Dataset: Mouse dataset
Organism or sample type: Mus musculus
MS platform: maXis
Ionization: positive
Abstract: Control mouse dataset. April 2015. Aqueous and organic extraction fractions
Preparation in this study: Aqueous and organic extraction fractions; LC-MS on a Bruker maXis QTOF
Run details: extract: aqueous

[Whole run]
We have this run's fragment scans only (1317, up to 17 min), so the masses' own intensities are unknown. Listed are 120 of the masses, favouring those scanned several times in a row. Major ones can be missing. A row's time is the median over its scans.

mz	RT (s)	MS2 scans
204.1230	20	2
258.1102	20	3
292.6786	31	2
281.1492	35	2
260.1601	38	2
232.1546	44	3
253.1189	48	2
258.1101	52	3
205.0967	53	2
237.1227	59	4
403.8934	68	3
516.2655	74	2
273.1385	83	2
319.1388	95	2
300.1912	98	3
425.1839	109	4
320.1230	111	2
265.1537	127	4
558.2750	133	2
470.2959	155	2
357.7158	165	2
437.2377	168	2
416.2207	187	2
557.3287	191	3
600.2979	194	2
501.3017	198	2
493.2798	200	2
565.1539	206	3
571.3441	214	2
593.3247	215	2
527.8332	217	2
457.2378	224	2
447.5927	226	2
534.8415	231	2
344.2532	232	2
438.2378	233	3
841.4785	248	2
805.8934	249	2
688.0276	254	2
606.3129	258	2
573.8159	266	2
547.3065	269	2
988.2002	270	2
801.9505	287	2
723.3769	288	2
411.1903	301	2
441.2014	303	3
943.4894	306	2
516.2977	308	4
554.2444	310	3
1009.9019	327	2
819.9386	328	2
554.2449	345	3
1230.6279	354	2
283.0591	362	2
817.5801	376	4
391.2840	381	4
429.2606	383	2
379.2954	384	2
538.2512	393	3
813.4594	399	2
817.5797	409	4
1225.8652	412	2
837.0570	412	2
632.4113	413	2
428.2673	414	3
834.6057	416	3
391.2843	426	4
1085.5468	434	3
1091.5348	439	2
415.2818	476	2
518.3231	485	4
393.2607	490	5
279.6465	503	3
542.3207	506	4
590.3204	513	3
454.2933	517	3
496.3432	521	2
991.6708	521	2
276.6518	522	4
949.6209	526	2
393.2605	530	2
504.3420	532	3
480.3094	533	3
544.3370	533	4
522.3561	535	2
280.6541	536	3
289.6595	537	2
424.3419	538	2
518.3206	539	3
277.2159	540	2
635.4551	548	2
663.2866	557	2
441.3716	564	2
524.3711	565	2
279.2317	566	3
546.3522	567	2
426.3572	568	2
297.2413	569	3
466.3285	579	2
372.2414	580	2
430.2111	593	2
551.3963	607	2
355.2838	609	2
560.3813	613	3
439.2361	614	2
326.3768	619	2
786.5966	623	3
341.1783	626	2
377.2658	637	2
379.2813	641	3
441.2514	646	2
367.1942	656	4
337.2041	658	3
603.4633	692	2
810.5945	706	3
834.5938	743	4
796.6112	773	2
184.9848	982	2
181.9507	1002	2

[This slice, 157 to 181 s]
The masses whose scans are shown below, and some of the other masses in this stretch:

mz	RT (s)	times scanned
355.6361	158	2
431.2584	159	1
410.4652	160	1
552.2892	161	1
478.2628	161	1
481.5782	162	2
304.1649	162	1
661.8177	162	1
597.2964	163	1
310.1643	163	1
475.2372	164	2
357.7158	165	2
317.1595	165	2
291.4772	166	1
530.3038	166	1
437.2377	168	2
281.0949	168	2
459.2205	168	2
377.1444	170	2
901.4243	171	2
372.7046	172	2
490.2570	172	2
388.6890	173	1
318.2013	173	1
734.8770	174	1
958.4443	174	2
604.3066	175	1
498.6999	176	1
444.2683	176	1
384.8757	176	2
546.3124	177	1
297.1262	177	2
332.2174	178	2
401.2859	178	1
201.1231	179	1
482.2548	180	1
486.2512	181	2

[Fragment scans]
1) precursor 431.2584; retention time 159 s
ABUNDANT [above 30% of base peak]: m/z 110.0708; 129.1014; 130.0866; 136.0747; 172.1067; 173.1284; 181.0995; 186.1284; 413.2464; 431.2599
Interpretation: Losses from the precursor: H2O to 413.2464. Small ions: 130.0866 C6H12NO2+.

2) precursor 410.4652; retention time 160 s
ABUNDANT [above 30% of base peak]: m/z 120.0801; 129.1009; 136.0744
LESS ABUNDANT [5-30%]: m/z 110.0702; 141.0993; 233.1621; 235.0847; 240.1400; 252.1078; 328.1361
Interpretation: Not annotated.

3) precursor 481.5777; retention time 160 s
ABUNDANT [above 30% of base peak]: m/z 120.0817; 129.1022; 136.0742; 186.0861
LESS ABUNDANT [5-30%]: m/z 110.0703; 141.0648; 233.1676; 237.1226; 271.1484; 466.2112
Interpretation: Small ions: 141.0648 C6H9N2O2+.

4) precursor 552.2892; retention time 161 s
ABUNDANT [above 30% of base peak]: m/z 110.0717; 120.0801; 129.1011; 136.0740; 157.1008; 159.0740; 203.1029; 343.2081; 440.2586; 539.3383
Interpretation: Small ions: 157.1008 C12H13+.

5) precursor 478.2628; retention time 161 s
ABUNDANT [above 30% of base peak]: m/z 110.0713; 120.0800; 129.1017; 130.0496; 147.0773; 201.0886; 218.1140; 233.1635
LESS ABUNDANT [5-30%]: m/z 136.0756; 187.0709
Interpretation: Small ions: 130.0496 C5H8NO3+.

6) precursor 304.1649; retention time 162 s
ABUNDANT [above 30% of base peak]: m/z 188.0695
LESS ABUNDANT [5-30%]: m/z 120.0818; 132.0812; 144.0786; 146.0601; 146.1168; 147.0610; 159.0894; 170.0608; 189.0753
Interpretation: Fragment formulas: 188.0695 C11H10NO2+, 146.1168 C7H16NO2+, 146.0601 C9H8NO+, 132.0812 C9H10N+. [M+H]+ of C16H21N3O3; a weak lead is Val-trp, CC(C)C(N)C(=O)NC(Cc1c[nH]c2ccccc12)C(=O)O or something close to it. Confidence 0.60. Likely class: Carboxylic acids and derivatives.

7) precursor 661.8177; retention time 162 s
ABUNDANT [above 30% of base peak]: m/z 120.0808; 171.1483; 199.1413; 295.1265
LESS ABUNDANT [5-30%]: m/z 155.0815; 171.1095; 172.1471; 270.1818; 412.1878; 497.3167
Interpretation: No confident match or formula.

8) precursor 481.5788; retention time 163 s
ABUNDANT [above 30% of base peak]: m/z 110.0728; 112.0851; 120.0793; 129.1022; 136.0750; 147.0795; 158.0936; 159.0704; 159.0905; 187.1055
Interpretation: Unknown.

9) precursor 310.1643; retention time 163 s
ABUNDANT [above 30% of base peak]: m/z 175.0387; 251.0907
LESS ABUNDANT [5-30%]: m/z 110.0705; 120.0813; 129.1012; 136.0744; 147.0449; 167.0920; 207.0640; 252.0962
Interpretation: Best structure, with high confidence: Sinapine, COc1cc(C=CC(=O)OCC[N+](C)(C)C)cc(OC)c1O (C16H24NO5, [M]+). Confidence 0.92. Likely class: Cinnamic acids and derivatives.
Chance of each structure for C16H24NO5 [M]+:
- Sinapine, COc1cc(C=CC(=O)OCC[N+](C)(C)C)cc(OC)c1O 92%
- other 8%

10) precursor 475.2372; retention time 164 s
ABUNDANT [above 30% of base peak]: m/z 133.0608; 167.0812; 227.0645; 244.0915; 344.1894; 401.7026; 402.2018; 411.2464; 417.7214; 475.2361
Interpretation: Unassigned.

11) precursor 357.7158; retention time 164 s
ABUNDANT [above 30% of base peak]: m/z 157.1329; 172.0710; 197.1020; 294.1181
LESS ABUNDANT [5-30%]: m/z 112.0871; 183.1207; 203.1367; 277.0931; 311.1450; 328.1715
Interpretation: Not annotated.

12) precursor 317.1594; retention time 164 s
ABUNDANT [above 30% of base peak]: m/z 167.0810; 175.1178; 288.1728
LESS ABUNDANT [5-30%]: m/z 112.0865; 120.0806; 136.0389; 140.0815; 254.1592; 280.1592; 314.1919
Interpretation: Small ions: 112.0865 C5H10N3+.

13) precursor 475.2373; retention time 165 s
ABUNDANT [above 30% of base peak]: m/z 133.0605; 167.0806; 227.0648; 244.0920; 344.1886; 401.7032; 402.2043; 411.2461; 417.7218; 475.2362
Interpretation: No confident match or formula.

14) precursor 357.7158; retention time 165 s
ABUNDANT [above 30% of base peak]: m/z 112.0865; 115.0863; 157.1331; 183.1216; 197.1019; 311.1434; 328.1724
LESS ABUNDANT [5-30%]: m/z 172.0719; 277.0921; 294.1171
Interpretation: Small ions: 115.0863 C5H11N2O+.

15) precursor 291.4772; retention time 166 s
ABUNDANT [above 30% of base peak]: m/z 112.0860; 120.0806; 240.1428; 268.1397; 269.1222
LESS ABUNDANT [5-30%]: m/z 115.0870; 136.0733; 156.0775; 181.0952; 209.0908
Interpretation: Unassigned.

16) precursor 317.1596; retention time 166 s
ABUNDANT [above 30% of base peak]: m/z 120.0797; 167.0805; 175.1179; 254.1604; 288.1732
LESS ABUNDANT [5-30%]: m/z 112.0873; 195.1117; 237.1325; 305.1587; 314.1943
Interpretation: Unassigned.

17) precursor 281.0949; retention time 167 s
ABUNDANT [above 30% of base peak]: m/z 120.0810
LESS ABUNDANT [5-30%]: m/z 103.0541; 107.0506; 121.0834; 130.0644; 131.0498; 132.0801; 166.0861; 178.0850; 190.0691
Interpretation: Peaks explained: 190.0691 C11H12NS+, 178.0850 C10H12NO2+, 166.0861 C9H12NO2+, 132.0801 C9H10N+, 130.0644 C9H8N+, 103.0541 C8H7+. [M+H]+ of C13H16N2O3S; probably 3-phenyl-2-(1,3-thiazolidine-4-carbonylamino)propanoic acid, O=C(O)C(Cc1ccccc1)NC(=O)C1CSCN1 or a near isomer. Confidence 0.70. Likely class: Carboxylic acids and derivatives.

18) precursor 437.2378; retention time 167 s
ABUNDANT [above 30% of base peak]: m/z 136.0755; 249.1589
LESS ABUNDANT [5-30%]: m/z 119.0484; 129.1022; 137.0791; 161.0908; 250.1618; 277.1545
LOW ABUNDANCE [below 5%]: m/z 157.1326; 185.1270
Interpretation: Assigned product ions: 277.1545 C15H21N2O3+, 249.1589 C14H21N2O2+, 136.0755 C8H10NO+. Likely formula C21H32N4O6 ([M+H]+, ion C21H33N4O6+). Confidence 0.94. Likely class: Polypeptides.
Chance of each structure for C21H32N4O6 [M+H]+:
- CC(C)CC(NC(=O)C(N)Cc1ccc(O)cc1)C(=O)NC(C)C(=O)NC(C)C(=O)O (in silico) 11%
- CCC(C)C(NC(=O)C(N)Cc1ccc(O)cc1)C(=O)NC(C)C(=O)NC(C)C(=O)O (in silico) 6%
- other 83%

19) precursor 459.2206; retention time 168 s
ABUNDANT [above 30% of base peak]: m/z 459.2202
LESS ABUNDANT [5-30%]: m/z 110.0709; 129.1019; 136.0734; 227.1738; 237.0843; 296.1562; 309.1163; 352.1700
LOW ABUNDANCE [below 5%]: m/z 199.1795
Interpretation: Elutes with scan 18, and the two masses fit one molecule, C21H32N4O6, as [M+H]+ there and [M+Na]+ here. The ion is then C21H32N4NaO6+.

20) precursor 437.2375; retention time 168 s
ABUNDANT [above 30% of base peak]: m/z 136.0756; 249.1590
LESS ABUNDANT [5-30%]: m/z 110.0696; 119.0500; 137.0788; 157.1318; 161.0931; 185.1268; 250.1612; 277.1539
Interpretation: Unassigned.

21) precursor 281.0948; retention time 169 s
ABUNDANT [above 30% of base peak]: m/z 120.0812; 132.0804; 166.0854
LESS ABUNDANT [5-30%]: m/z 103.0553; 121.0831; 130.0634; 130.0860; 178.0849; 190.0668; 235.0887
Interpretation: Fragment formulas: 178.0849 C10H12NO2+, 166.0854 C9H12NO2+, 132.0804 C9H10N+, 130.0860 C6H12NO2+. [M+H]+ of C13H16N2O3S; a weak lead is 3-phenyl-2-(1,3-thiazolidine-4-carbonylamino)propanoic acid, O=C(O)C(Cc1ccccc1)NC(=O)C1CSCN1 or something close to it. Confidence 0.67.

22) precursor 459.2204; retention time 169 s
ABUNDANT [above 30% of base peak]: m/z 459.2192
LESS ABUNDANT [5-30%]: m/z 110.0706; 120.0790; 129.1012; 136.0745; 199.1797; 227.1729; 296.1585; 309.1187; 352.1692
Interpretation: Appears at about the same time as scan 18, and the two masses fit one molecule, C21H32N4O6, as [M+H]+ there and [M+Na]+ here. That would make the ion C21H32N4NaO6+.

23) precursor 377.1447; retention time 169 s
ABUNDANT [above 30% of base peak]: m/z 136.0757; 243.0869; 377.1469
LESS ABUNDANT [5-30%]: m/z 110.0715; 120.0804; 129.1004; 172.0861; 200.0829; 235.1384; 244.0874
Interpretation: Fragment formulas: 172.0861 C10H10N3+, 136.0757 C8H10NO+, 110.0715 C5H8N3+. Likely Riboflavin, Cc1cc2nc3c(=O)[nH]c(=O)nc-3n(CC(O)C(O)C(O)CO)c2cc1C (C17H20N4O6, [M+H]+). Confidence 0.76.
Chance of each structure for C17H20N4O6 [M+H]+:
- Riboflavin, Cc1cc2nc3c(=O)[nH]c(=O)nc-3n(CC(O)C(O)C(O)CO)c2cc1C 76%
- Cc1cc2nc(-c3nnco3)c(=O)n(CC(O)C(O)C(O)CO)c2cc1C 6%
- Cc1cc2nc3[nH]c(=O)n(CC(O)C(O)C(O)CO)c(=O)c3nc2cc1C 5%
- Cc1cccc2c1nc1c(=O)n(C)c(=O)nc-1n2CC(O)C(O)C(O)CO 3%
- other 10%

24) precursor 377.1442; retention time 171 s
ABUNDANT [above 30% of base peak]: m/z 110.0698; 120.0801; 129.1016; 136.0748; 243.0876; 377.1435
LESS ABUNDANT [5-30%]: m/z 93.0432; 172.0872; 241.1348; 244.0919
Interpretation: Assigned product ions: 243.0876 C12H11N4O2+, 136.0748 C8H10NO+. [M+H]+ of C17H20N4O6; best candidate, uncertain: Riboflavin, Cc1cc2nc3c(=O)[nH]c(=O)nc-3n(CC(O)C(O)C(O)CO)c2cc1C. Confidence 0.58.
Chance of each structure for C17H20N4O6 [M+H]+:
- Riboflavin, Cc1cc2nc3c(=O)[nH]c(=O)nc-3n(CC(O)C(O)C(O)CO)c2cc1C 58%
- Cc1ccc2c(nc3c(=O)[nH]c(=O)nc-3n2CC(O)C(O)C(O)CO)c1C 9%
- other 33%

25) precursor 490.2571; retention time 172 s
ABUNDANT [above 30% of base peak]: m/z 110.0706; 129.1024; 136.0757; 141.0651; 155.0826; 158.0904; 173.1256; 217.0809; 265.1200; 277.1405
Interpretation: Small ions: 141.0651 C6H9N2O2+, 110.0706 C5H8N3+.

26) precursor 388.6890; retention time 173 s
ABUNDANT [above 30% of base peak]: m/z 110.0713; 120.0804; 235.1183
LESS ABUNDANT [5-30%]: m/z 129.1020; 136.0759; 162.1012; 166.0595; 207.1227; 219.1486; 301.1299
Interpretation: Small ions: 136.0759 C8H10NO+.

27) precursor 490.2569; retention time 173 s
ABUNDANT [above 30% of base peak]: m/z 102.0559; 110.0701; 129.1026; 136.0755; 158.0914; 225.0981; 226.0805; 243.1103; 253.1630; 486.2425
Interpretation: Small ions: 158.0914 C6H12N3O2+.

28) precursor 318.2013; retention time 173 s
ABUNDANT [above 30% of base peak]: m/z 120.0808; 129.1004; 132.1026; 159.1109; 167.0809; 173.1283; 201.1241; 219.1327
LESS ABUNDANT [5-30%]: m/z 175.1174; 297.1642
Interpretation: Small ions: 132.1026 C6H14NO2+.

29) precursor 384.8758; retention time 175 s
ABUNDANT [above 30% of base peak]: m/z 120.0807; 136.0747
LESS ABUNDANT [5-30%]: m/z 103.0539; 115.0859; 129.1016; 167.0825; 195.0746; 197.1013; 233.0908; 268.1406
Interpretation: Small ions: 115.0859 C5H11N2O+, 103.0539 C8H7+.

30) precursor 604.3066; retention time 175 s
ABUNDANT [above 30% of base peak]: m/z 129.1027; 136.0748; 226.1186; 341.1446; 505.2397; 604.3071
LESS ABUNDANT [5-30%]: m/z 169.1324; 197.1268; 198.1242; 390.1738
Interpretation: Formula candidates: C27H46N3O12+, score 0.09.

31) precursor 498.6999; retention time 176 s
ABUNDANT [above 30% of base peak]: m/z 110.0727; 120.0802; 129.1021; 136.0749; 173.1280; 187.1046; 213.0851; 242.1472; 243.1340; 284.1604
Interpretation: Not annotated.

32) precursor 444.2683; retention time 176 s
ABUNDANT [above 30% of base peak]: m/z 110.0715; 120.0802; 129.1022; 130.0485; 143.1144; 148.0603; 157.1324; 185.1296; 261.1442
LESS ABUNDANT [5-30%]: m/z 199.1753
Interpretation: No annotation.

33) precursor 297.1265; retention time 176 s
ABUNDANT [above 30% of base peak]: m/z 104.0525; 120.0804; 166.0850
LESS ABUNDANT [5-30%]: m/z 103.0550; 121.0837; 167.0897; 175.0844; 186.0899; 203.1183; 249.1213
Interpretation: Assigned product ions: 249.1213 C13H17N2O3+, 203.1183 C12H15N2O+, 186.0899 C12H12NO+, 166.0850 C9H12NO2+, 104.0525 C4H10NS+, 103.0550 C8H7+. [M+H]+ of C14H20N2O3S; probably H-Met-Phe-OH, CSCCC(N)C(=O)NC(Cc1ccccc1)C(=O)O or a near isomer. Confidence 0.79.
Chance of each structure for C14H20N2O3S [M+H]+:
- H-Met-Phe-OH, CSCCC(N)C(=O)NC(Cc1ccccc1)C(=O)O 45%
- other 55%

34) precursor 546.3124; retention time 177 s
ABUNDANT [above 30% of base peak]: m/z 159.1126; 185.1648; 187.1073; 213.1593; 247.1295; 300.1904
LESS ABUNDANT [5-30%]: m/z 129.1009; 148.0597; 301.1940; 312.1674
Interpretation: Best ion formula, uncertain: C24H44N5O9+. Confidence 0.54.
Chance of each structure for C24H43N5O9 [M+H]+:
- CCC(C)C(NC(=O)C(N)CCCCNCC(=O)O)C(=O)NC(CC(=O)O)C(=O)NC(CC(C)C)C(=O)O (in silico) 9%
- CCC(C)C(NC(=O)C(CC(C)C)NC(=O)C(CC(=O)O)NC(=O)C(NC(=O)C(N)CO)C(C)C)C(=O)O 4%
- other 87%

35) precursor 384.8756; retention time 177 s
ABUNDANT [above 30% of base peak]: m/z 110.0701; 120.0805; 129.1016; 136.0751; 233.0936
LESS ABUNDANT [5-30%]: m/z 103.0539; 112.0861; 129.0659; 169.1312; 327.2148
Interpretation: Small ions: 112.0861 C5H10N3+, 103.0539 C8H7+.

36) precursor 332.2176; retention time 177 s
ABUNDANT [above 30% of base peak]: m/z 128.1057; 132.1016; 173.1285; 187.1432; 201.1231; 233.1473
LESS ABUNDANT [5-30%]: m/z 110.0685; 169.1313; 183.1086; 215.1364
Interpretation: Fragments: 187.1432 C9H19N2O2+, 173.1285 C8H17N2O2+, 132.1016 C6H14NO2+. Likely formula C15H29N3O5 ([M+H]+, ion C15H30N3O5+). Confidence 0.94.
Chance of each structure for C15H29N3O5 [M+H]+:
- Val-Thr-Ile, CCC(C)C(NC(=O)C(NC(=O)C(N)C(C)C)C(C)O)C(=O)O 9%
- Val-Thr-Leu, CC(C)CC(NC(=O)C(NC(=O)C(N)C(C)C)C(C)O)C(=O)O 4%
- other 87%

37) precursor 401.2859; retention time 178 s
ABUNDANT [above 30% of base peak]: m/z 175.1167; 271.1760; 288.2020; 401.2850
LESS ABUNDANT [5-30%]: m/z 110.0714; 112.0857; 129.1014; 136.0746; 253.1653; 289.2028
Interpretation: Fragment formulas: 288.2020 C12H26N5O3+, 271.1760 C12H23N4O3+. [M+H]+ of C18H36N6O4; probably leucylisoleucylarginine, CCC(C)C(NC(=O)C(N)CC(C)C)C(=O)NC(CCCN=C(N)N)C(=O)O or a near isomer. Confidence 0.70.

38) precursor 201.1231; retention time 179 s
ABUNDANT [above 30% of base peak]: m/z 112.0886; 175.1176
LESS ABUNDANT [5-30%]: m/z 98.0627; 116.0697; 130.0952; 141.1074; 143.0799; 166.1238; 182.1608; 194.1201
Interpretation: Small ions: 116.0697 C5H10NO2+.

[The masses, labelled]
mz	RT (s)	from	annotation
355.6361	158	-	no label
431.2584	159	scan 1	no label
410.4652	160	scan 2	no label
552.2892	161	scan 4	no label
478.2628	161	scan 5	no label
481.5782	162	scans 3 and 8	no label
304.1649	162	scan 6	tentatively Val-trp or an isomer, C16H21N3O3 [M+H]+
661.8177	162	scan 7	no label
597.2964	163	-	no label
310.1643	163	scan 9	Sinapine, C16H24NO5 [M]+
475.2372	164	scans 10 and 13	no label
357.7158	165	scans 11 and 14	no label
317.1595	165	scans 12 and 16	no label
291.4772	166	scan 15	no label
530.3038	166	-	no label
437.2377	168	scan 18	probably C21H32N4O6 [M+H]+
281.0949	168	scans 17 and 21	likely 3-phenyl-2-(1,3-thiazolidine-4-carbonylamino)propanoic acid or an isomer, C13H16N2O3S [M+H]+
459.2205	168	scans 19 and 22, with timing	probably [M+Na]+ of the molecule that gives 437.2377 (C21H32N4O6)
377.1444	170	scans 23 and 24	likely Riboflavin, C17H20N4O6 [M+H]+
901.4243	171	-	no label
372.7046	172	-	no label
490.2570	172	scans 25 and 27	no label
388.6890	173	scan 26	no label
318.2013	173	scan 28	no label
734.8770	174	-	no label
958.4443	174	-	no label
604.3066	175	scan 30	no label
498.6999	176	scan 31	no label
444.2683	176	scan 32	no label
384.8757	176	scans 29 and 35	no label
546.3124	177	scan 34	tentatively C24H44N5O9+
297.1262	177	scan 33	likely H-Met-Phe-OH or an isomer, C14H20N2O3S [M+H]+
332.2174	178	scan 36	probably C15H29N3O5 [M+H]+
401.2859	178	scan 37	likely leucylisoleucylarginine or an isomer, C18H36N6O4 [M+H]+
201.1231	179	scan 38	no label
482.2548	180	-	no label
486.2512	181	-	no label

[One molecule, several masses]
- At 168 s, 2 masses probably come from one molecule, C21H32N4O6: 437.2377 [M+H]+ and 459.2205 [M+Na]+.